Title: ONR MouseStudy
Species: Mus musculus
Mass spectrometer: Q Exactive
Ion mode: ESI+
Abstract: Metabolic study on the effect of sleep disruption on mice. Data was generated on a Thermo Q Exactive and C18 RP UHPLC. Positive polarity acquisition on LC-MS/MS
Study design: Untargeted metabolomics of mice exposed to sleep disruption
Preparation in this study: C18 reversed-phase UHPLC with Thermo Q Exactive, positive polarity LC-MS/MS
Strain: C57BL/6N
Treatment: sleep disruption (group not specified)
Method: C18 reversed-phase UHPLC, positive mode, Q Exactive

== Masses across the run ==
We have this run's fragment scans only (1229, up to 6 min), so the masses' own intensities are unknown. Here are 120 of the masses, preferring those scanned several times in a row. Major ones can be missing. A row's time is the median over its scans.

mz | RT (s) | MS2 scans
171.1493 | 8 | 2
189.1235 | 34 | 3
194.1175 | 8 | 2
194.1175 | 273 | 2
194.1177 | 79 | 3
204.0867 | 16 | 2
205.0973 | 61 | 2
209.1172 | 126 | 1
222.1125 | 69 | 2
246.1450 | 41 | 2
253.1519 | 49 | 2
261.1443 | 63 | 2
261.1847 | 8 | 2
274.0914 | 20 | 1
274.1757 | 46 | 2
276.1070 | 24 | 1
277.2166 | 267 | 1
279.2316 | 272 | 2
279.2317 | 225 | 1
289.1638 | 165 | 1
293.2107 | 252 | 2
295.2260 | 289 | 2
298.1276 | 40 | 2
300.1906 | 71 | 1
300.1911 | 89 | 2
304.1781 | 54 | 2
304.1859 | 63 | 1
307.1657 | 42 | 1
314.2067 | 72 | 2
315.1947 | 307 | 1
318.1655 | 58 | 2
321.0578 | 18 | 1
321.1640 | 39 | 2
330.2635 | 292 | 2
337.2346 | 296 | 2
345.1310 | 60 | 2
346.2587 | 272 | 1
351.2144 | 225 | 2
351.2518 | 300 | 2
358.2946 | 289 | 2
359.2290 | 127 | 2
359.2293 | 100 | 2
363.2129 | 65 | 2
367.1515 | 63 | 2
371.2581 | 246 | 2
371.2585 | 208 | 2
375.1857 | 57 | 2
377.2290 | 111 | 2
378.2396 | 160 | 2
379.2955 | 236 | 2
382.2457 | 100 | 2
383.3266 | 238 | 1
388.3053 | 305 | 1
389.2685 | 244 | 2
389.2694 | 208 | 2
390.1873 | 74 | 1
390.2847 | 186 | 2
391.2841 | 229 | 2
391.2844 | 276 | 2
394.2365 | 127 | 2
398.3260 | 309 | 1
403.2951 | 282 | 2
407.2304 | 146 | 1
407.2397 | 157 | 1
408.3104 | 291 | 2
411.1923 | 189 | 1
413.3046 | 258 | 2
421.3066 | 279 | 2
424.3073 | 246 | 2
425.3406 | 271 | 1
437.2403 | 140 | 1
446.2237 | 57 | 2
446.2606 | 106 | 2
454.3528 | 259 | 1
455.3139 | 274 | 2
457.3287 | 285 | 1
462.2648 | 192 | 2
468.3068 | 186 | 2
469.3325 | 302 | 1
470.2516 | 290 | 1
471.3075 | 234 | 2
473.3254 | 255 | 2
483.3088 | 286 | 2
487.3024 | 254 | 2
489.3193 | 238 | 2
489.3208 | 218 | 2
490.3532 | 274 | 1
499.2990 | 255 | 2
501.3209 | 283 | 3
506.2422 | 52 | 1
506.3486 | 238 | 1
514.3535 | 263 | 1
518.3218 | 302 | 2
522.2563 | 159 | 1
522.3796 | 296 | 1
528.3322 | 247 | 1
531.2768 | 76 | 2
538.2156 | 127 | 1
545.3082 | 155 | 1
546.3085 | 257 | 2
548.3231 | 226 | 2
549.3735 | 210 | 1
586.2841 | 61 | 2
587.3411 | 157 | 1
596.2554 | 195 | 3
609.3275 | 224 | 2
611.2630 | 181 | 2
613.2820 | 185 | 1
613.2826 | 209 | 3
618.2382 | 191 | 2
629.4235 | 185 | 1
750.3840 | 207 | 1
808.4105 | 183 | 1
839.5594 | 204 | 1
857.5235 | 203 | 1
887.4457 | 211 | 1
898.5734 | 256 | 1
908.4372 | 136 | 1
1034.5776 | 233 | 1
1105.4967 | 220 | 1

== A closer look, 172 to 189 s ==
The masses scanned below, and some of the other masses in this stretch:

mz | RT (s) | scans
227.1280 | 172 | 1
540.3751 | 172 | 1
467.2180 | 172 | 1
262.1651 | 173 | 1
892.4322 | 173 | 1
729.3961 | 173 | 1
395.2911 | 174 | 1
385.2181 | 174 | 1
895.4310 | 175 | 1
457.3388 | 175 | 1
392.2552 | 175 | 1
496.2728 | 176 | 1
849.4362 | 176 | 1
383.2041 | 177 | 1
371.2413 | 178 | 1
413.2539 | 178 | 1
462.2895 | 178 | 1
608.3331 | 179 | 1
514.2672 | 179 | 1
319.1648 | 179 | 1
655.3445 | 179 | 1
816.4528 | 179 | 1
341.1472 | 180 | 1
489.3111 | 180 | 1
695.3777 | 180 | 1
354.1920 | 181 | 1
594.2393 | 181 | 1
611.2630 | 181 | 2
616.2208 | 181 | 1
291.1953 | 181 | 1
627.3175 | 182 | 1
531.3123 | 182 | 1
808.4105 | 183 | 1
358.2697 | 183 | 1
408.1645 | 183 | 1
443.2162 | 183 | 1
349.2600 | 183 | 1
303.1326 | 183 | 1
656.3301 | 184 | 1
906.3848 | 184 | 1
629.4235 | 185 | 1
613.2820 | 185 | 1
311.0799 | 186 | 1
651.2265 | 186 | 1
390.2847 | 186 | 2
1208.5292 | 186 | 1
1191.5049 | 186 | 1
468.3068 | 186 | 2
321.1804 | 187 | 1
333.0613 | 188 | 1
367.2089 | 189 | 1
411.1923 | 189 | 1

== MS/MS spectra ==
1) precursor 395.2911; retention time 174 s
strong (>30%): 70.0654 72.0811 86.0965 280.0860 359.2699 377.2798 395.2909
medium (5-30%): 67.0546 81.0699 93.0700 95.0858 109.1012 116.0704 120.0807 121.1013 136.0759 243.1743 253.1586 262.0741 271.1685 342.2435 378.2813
Likely formula C22H38N2O4 ([M+H]+, ion C22H39N2O4+). Confidence 0.89.
Annotated peaks:
- 67.0546: C5H7+
- 70.0654: C4H8N+
- 72.0811: C4H10N+
- 81.0699: C6H9+
- 86.0965: C5H12N+
- 93.0700: C7H9+
- 95.0858: C7H11+
- 109.1012: C8H13+
- 116.0704: C5H10NO2+
- 120.0807: C8H10N+
- 121.1013: C9H13+
- 136.0759: C8H10NO+
- 342.2435: C22H32NO2+
- 359.2699: C22H35N2O2+
- 377.2798: C22H37N2O3+
- 395.2909: C22H39N2O4+ (precursor)

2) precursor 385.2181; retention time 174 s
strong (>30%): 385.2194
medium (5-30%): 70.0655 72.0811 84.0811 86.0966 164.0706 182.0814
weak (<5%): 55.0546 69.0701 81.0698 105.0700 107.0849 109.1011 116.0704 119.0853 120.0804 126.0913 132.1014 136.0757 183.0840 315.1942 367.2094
Losses from the precursor: H2O to 367.2094. Fragments with one fitting formula: 120.0804 C8H10N+, 119.0853 C9H11+, 116.0704 C5H10NO2+, 109.1011 C8H13+, 107.0849 C8H11+, 105.0700 C8H9+, 86.0966 C5H12N+, 84.0811 C5H10N+, 81.0698 C6H9+, 72.0811 C4H10N+, 70.0655 C4H8N+, 69.0701 C5H9+, 55.0546 C4H7+. Commonly read as 120.0804 (phenylalanine immonium), 86.0966 (leucine or isoleucine immonium), 84.0811 (lysine or pipecolate immonium), though other structures fit. Tentative formulas, best first: C15H33N2O9+, score 0.22. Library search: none.

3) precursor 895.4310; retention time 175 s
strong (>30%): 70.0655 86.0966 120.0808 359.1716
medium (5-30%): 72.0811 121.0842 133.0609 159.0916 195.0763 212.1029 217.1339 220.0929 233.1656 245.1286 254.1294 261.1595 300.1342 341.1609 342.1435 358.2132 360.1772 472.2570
Likely formula C42H58N10O12 ([M+H]+, ion C42H59N10O12+). Confidence 0.80.
Annotated peaks:
- 70.0655: C4H8N+
- 72.0811: C4H10N+
- 86.0966: C5H12N+
- 120.0808: C8H10N+
- 133.0609: C4H9N2O3+
- 159.0916: C10H11N2+
- 195.0763: C9H11N2O3+
- 212.1029: C9H14N3O3+
- 217.1339: C13H17N2O+
- 233.1656: C14H21N2O+
- 245.1286: C14H17N2O2+
- 254.1294: C15H16N3O+
- 261.1595: C15H21N2O2+
- 300.1342: C16H18N3O3+
- 358.2132: C20H28N3O3+

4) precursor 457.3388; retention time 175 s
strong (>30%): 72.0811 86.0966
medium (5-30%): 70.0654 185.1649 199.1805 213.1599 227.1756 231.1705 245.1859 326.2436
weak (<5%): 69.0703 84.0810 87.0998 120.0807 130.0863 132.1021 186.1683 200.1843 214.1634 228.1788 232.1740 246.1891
Likely formula C23H44N4O5 ([M+H]+, ion C23H45N4O5+). Confidence 0.99.
Annotated peaks:
- 70.0654: C4H8N+
- 72.0811: C4H10N+
- 86.0966: C5H12N+
- 185.1649: C10H21N2O+
- 199.1805: C11H23N2O+
- 213.1599: C11H21N2O2+
- 227.1756: C12H23N2O2+
- 231.1705: C11H23N2O3+
- 245.1859: C12H25N2O3+
- 326.2436: C17H32N3O3+

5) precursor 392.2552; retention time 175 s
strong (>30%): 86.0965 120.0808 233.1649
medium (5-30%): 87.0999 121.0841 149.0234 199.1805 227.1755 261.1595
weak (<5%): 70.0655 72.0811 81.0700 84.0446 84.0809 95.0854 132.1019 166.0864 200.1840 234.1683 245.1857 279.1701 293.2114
Likely formula C21H33N3O4 ([M+H]+, ion C21H34N3O4+). Confidence 0.97. Class: Polypeptides.
Structure candidates for C21H33N3O4 [M+H]+, most likely first:
- Leu-Leu-Phe, CC(C)CC(N)C(=O)NC(CC(C)C)C(=O)NC(Cc1ccccc1)C(=O)O, p=14%
- Ile-Leu-Phe, CCC(C)C(N)C(=O)NC(CC(C)C)C(=O)NC(Cc1ccccc1)C(=O)O, p=5%
- Ile-Ile-Phe, CCC(C)C(N)C(=O)NC(C(=O)NC(Cc1ccccc1)C(=O)O)C(C)CC, p=4%
- Leu-Ile-Phe, CCC(C)C(NC(=O)C(N)CC(C)C)C(=O)NC(Cc1ccccc1)C(=O)O, p=3%
- other, p=74%
Annotated peaks:
- 70.0655: C4H8N+
- 86.0965: C5H12N+
- 120.0808: C8H10N+
- 149.0234: C8H5O3+
- 166.0864: C9H12NO2+
- 199.1805: C11H23N2O+
- 227.1755: C12H23N2O2+
- 233.1649: C14H21N2O+
- 261.1595: C15H21N2O2+
- 279.1701: C15H23N2O3+

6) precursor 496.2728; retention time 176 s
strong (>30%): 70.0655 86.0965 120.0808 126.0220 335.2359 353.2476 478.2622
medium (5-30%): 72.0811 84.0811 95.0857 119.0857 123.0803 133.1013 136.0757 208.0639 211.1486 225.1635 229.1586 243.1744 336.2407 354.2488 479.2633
Composition C26H42NO6S+; not identified further. Confidence 0.99. Class: Steroids and steroid derivatives.
Annotated peaks:
- 70.0655: C4H8N+
- 72.0811: C4H10N+
- 84.0811: C5H10N+
- 86.0965: C5H12N+
- 95.0857: C7H11+
- 119.0857: C9H11+
- 120.0808: C8H10N+
- 123.0803: C8H11O+
- 126.0220: C2H8NO3S+
- 133.1013: C10H13+
- 136.0757: C8H10NO+
- 208.0639: C7H14NO4S+
- 211.1486: C16H19+
- 225.1635: C17H21+
- 229.1586: C16H21O+
- 243.1744: C17H23O+
- 335.2359: C24H31O+
- 353.2476: C24H33O2+
- 478.2622: C26H40NO5S+

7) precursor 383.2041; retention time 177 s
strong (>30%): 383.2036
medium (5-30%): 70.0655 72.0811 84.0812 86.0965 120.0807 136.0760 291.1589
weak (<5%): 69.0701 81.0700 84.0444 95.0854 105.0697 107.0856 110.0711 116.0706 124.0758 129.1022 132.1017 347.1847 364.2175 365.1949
Losses from the precursor: H2O to 365.1949, 2 H2O to 347.1847. Fragments with one fitting formula: 136.0760 C8H10NO+, 120.0807 C8H10N+, 116.0706 C5H10NO2+, 110.0711 C5H8N3+, 107.0856 C8H11+, 105.0697 C8H9+, 95.0854 C7H11+, 86.0965 C5H12N+, 84.0812 C5H10N+, 84.0444 C4H6NO+, 81.0700 C6H9+, 72.0811 C4H10N+, 70.0655 C4H8N+, 69.0701 C5H9+. Commonly read as 136.0760 (tyrosine immonium), 120.0807 (phenylalanine immonium), 110.0711 (histidine immonium), though other structures fit. Tentative formulas, best first: C16H27N6O5+, score 0.33. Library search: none.

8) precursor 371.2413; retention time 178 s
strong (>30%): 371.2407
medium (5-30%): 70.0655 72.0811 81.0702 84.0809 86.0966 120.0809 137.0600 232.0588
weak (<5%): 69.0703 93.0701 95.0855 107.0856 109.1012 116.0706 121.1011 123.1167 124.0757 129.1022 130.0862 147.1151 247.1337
Fragments with one fitting formula: 123.1167 C9H15+, 121.1011 C9H13+, 120.0809 C8H10N+, 116.0706 C5H10NO2+, 109.1012 C8H13+, 107.0856 C8H11+, 95.0855 C7H11+, 93.0701 C7H9+, 86.0966 C5H12N+, 84.0809 C5H10N+, 81.0702 C6H9+, 72.0811 C4H10N+, 70.0655 C4H8N+, 69.0703 C5H9+. Commonly read as 120.0809 (phenylalanine immonium), 86.0966 (leucine or isoleucine immonium), 84.0809 (lysine or pipecolate immonium), though other structures fit. No confident formula. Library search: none.

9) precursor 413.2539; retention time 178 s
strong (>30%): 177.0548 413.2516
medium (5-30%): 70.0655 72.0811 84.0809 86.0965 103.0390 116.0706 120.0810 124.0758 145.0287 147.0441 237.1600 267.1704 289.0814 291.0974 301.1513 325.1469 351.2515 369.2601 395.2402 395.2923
Fragments with one fitting formula: 120.0810 C8H10N+, 116.0706 C5H10NO2+, 103.0390 C4H7O3+, 86.0965 C5H12N+, 84.0809 C5H10N+, 72.0811 C4H10N+, 70.0655 C4H8N+. Commonly read as 120.0810 (phenylalanine immonium), 86.0965 (leucine or isoleucine immonium), 84.0809 (lysine or pipecolate immonium), though other structures fit. No confident formula. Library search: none.

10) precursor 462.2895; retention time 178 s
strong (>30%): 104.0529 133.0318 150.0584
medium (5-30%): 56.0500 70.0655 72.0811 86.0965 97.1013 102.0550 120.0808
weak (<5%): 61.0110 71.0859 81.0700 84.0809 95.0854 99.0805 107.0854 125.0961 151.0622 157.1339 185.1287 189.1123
Best ion formula, uncertain: C23H44NO6S+. This scan alone may not settle the call. Confidence 0.68.
Annotated peaks:
- 56.0500: C3H6N+
- 70.0655: C4H8N+
- 72.0811: C4H10N+
- 86.0965: C5H12N+
- 97.1013: C7H13+
- 102.0550: C4H8NO2+
- 104.0529: C4H10NS+
- 120.0808: C8H10N+
- 125.0961: C8H13O+
- 133.0318: C5H9O2S+
- 150.0584: C5H12NO2S+

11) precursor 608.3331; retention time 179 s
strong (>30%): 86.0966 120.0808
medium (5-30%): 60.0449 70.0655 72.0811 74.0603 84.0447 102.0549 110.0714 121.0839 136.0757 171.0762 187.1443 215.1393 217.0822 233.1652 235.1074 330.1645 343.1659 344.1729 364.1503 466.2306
Fragments with one fitting formula: 171.0762 C7H11N2O3+, 120.0808 C8H10N+, 102.0549 C4H8NO2+, 86.0966 C5H12N+, 84.0447 C4H6NO+, 74.0603 C3H8NO+, 72.0811 C4H10N+, 70.0655 C4H8N+, 60.0449 C2H6NO+. Commonly read as 120.0808 (phenylalanine immonium), 86.0966 (leucine or isoleucine immonium), 70.0655 (proline immonium), though other structures fit. No confident formula. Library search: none.

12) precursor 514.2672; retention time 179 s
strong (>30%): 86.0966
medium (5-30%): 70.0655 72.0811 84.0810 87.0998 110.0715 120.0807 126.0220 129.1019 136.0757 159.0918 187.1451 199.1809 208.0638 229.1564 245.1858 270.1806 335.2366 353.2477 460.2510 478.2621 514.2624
Fragments with one fitting formula: 159.0918 C10H11N2+, 120.0807 C8H10N+, 86.0966 C5H12N+, 84.0810 C5H10N+, 72.0811 C4H10N+, 70.0655 C4H8N+. Commonly read as 120.0807 (phenylalanine immonium), 86.0966 (leucine or isoleucine immonium), 70.0655 (proline immonium), though other structures fit. No confident formula. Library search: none.

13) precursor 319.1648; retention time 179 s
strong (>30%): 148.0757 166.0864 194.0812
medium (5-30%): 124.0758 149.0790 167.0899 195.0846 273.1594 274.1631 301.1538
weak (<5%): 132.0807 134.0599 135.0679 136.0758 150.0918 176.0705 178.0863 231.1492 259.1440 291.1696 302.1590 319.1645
Likely formula C17H22N2O4 ([M+H]+, ion C17H23N2O4+). Confidence 0.96.
Annotated peaks:
- 124.0758: C7H10NO+
- 148.0757: C9H10NO+
- 166.0864: C9H12NO2+
- 194.0812: C10H12NO3+
- 231.1492: C14H19N2O+
- 273.1594: C16H21N2O2+
- 291.1696: C16H23N2O3+
- 301.1538: C17H21N2O3+
- 319.1645: C17H23N2O4+ (precursor)

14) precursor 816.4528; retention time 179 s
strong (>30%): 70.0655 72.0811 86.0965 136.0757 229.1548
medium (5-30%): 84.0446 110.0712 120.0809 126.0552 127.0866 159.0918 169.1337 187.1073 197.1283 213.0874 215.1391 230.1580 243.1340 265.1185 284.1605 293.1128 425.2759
Likely formula C40H61N7O11 ([M+H]+, ion C40H62N7O11+). Confidence 0.87. Class: Carboxylic acids and derivatives.
Annotated peaks:
- 70.0655: C4H8N+
- 72.0811: C4H10N+
- 84.0446: C4H6NO+
- 86.0965: C5H12N+
- 110.0712: C5H8N3+
- 120.0809: C8H10N+
- 126.0552: C6H8NO2+
- 127.0866: C6H11N2O+
- 136.0757: C8H10NO+
- 159.0918: C10H11N2+
- 169.1337: C9H17N2O+
- 187.1073: C8H15N2O3+
- 197.1283: C10H17N2O2+
- 215.1391: C10H19N2O3+
- 229.1548: C11H21N2O3+

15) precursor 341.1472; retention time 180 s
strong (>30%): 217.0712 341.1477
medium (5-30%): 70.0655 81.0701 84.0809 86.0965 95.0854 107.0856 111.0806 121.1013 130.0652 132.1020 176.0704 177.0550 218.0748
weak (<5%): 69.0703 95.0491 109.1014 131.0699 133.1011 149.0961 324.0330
Appears at about the same time as scan 13, and the two masses fit one molecule, C17H22N2O4, as [M+H]+ there and [M+Na]+ here. Without that clue: Best ion formula, uncertain: C19H21N2O4+. Another ion of the same compound would help confirm this. Confidence 0.65.
Annotated peaks:
- 69.0703: C5H9+
- 70.0655: C4H8N+
- 81.0701: C6H9+
- 84.0809: C5H10N+
- 86.0965: C5H12N+
- 95.0491: C6H7O+
- 95.0854: C7H11+
- 107.0856: C8H11+
- 109.1014: C8H13+
- 111.0806: C7H11O+
- 121.1013: C9H13+
- 130.0652: C9H8N+
- 132.1020: C6H14NO2+
- 133.1011: C10H13+
- 149.0961: C10H13O+
- 176.0704: C10H10NO2+
- 177.0550: C10H9O3+
- 341.1477: C19H21N2O4+ (precursor)

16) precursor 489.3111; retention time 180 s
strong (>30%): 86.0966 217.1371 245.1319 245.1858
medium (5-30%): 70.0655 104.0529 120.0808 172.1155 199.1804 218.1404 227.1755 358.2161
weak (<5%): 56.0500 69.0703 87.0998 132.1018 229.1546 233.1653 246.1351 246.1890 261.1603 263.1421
Fragments with one fitting formula: 120.0808 C8H10N+, 86.0966 C5H12N+, 70.0655 C4H8N+. Commonly read as 86.0966 (leucine or isoleucine immonium), though other structures fit. No confident formula. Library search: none.

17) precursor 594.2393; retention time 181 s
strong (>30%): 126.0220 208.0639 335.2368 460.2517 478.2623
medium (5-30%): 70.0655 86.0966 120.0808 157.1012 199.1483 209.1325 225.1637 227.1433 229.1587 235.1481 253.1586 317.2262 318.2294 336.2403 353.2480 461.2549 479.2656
Likely formula C26H43NO10S2 ([M+H]+, ion C26H44NO10S2+). Confidence 0.75. Class: Steroids and steroid derivatives.
Annotated peaks:
- 70.0655: C4H8N+
- 86.0966: C5H12N+
- 120.0808: C8H10N+
- 126.0220: C2H8NO3S+
- 157.1012: C12H13+
- 199.1483: C15H19+
- 208.0639: C7H14NO4S+
- 209.1325: C16H17+
- 225.1637: C17H21+
- 227.1433: C16H19O+
- 229.1587: C16H21O+
- 235.1481: C18H19+
- 253.1586: C18H21O+
- 317.2262: C24H29+
- 335.2368: C24H31O+
- 353.2480: C24H33O2+
- 460.2517: C22H38NO9+
- 478.2623: C22H40NO10+

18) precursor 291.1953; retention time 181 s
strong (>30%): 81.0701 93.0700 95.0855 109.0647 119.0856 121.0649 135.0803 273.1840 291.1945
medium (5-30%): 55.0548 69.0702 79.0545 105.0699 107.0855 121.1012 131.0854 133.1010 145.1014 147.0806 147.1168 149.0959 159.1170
Losses from the precursor: H2O to 273.1840. Fragments with one fitting formula: 159.1170 C12H15+, 147.1168 C11H15+, 145.1014 C11H13+, 133.1010 C10H13+, 131.0854 C10H11+, 121.1012 C9H13+, 119.0856 C9H11+, 107.0855 C8H11+, 105.0699 C8H9+, 95.0855 C7H11+, 93.0700 C7H9+, 81.0701 C6H9+, 79.0545 C6H7+, 69.0702 C5H9+, 55.0548 C4H7+. No confident formula. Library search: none.

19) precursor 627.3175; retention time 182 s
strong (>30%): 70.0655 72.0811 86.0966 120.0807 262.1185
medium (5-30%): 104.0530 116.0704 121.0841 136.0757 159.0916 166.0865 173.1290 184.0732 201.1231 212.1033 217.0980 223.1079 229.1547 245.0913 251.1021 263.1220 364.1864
Fragments with one fitting formula: 159.0916 C10H11N2+, 120.0807 C8H10N+, 116.0704 C5H10NO2+, 86.0966 C5H12N+, 72.0811 C4H10N+, 70.0655 C4H8N+. Commonly read as 120.0807 (phenylalanine immonium), 70.0655 (proline immonium), though other structures fit. No confident formula. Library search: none.

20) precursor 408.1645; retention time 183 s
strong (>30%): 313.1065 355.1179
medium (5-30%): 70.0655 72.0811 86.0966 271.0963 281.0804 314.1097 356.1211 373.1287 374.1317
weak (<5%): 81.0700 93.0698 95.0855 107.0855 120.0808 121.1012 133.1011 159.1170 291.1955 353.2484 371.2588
Likely formula C20H22O8 ([M+NH4]+, ion C20H26NO8+). Confidence 0.73.
Structure candidates for C20H22O8 [M+NH4]+, most likely first:
- COc1cc(CCC(=O)O)cc(-c2cc(CCC(=O)O)cc(OC)c2O)c1O, p=43%
- COc1ccc(-c2c(C(=O)O)cc(OC)c(OC)c2OC)c(CCC(=O)O)c1, p=5%
- other, p=52%
Annotated peaks:
- 95.0855: C7H11+
- 271.0963: C16H15O4+
- 281.0804: C17H13O4+
- 313.1065: C18H17O5+
- 355.1179: C20H19O6+
- 373.1287: C20H21O7+

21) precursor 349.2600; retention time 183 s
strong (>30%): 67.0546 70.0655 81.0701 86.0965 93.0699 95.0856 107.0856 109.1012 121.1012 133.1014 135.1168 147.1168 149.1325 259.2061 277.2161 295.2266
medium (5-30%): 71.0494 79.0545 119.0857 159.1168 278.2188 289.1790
Fragments with one fitting formula: 159.1168 C12H15+, 149.1325 C11H17+, 147.1168 C11H15+, 135.1168 C10H15+, 133.1014 C10H13+, 121.1012 C9H13+, 119.0857 C9H11+, 109.1012 C8H13+, 107.0856 C8H11+, 95.0856 C7H11+, 93.0699 C7H9+, 86.0965 C5H12N+, 81.0701 C6H9+, 79.0545 C6H7+, 71.0494 C4H7O+, 70.0655 C4H8N+, 67.0546 C5H7+. Commonly read as 86.0965 (leucine or isoleucine immonium), 70.0655 (proline immonium), though other structures fit. Tentative formulas, best first: C19H33N4O2+, score 0.26. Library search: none.

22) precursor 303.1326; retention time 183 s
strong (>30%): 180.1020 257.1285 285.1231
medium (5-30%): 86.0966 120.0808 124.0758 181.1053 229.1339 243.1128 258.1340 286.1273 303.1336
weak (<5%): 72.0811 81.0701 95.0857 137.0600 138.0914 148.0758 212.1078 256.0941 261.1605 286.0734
Likely formula C16H18N2O4 ([M+H]+, ion C16H19N2O4+). This scan alone may not settle the call. Confidence 0.71.
Annotated peaks:
- 86.0966: C5H12N+
- 120.0808: C8H10N+
- 124.0758: C7H10NO+
- 180.1020: C10H14NO2+
- 229.1339: C14H17N2O+
- 243.1128: C14H15N2O2+
- 257.1285: C15H17N2O2+
- 285.1231: C16H17N2O3+
- 303.1336: C16H19N2O4+ (precursor)

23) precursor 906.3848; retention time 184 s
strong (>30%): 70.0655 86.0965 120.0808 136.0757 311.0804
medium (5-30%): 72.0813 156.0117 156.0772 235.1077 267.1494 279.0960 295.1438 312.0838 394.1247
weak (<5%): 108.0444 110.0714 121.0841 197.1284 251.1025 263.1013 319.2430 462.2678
Best ion formula, uncertain: C48H56N7O9S+. Confidence 0.53.
Annotated peaks:
- 70.0655: C4H8N+
- 72.0813: C4H10N+
- 86.0965: C5H12N+
- 108.0444: C6H6NO+
- 110.0714: C5H8N3+
- 120.0808: C8H10N+
- 136.0757: C8H10NO+
- 156.0117: C6H6NO2S+
- 156.0772: C6H10N3O2+
- 235.1077: C12H15N2O3+
- 251.1025: C12H15N2O4+

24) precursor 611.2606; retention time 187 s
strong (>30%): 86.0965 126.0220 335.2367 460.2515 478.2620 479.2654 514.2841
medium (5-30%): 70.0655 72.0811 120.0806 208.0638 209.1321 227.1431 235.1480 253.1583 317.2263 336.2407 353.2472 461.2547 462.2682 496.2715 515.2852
Appears at about the same time as scan 17, and together they fit one molecule, C26H43NO10S2, as [M+H]+ there and [M+NH4]+ here. Going by this scan only: Fragments with one fitting formula: 120.0806 C8H10N+, 86.0965 C5H12N+, 72.0811 C4H10N+, 70.0655 C4H8N+. Commonly read as 120.0806 (phenylalanine immonium), 86.0965 (leucine or isoleucine immonium), 70.0655 (proline immonium), though other structures fit. No confident formula. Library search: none.

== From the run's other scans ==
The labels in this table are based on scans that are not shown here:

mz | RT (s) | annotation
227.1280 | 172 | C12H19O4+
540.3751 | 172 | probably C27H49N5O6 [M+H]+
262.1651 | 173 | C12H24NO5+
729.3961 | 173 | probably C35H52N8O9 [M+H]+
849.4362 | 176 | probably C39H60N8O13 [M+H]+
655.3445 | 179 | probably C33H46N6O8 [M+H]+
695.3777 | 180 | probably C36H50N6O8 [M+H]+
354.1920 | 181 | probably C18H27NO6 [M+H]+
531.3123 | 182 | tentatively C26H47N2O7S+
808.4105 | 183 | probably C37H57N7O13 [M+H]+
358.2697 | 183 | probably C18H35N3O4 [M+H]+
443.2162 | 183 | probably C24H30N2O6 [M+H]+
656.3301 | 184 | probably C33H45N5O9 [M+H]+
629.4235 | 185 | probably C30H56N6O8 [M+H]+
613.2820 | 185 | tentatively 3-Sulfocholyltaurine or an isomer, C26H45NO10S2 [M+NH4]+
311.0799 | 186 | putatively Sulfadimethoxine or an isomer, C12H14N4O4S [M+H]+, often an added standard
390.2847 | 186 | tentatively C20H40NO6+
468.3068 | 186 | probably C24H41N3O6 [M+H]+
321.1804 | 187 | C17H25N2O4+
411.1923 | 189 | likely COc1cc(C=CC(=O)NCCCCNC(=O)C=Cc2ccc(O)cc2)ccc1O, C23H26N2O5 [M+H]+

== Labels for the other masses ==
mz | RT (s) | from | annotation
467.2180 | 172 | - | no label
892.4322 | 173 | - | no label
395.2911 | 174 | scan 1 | probably C22H38N2O4 [M+H]+
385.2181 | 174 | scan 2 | no label
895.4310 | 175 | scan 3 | probably C42H58N10O12 [M+H]+
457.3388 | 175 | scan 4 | probably C23H44N4O5 [M+H]+
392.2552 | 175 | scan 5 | probably C21H33N3O4 [M+H]+
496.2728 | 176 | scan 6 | C26H42NO6S+
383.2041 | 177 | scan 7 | no label
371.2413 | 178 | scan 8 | no label
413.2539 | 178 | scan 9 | no label
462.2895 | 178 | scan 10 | tentatively C23H44NO6S+
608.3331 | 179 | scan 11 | no label
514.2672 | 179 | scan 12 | no label
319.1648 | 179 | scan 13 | probably C17H22N2O4 [M+H]+
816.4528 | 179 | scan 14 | probably C40H61N7O11 [M+H]+
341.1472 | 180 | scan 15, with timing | tentatively C19H21N2O4+, though it may just be [M+Na]+ of the molecule that gives 319.1648 (C17H22N2O4)
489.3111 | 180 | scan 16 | no label
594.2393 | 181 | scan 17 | probably C26H43NO10S2 [M+H]+
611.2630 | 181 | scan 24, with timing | probably [M+NH4]+ of the molecule that gives 594.2393 (C26H43NO10S2)
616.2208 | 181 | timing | probably [M+Na]+ of the molecule that gives 594.2393 (C26H43NO10S2)
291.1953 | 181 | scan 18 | no label
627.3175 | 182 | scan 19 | no label
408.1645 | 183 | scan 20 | probably C20H22O8 [M+NH4]+
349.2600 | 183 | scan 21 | no label
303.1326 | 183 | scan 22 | probably C16H18N2O4 [M+H]+
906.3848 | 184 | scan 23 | tentatively C48H56N7O9S+
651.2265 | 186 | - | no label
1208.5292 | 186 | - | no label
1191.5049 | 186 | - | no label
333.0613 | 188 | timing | probably [M+Na]+ of the molecule that gives 311.0799 (putatively Sulfadimethoxine or an isomer), often an added standard
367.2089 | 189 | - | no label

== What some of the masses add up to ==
- At 181 s, 3 masses probably come from one molecule, C26H43NO10S2: 594.2393 [M+H]+, 616.2208 [M+Na]+ and 611.2630 [M+NH4]+.
- At 186 s, 2 masses probably come from one molecule, putatively Sulfadimethoxine or an isomer (C12H14N4O4S), often an added standard: 311.0799 [M+H]+ and 333.0613 [M+Na]+.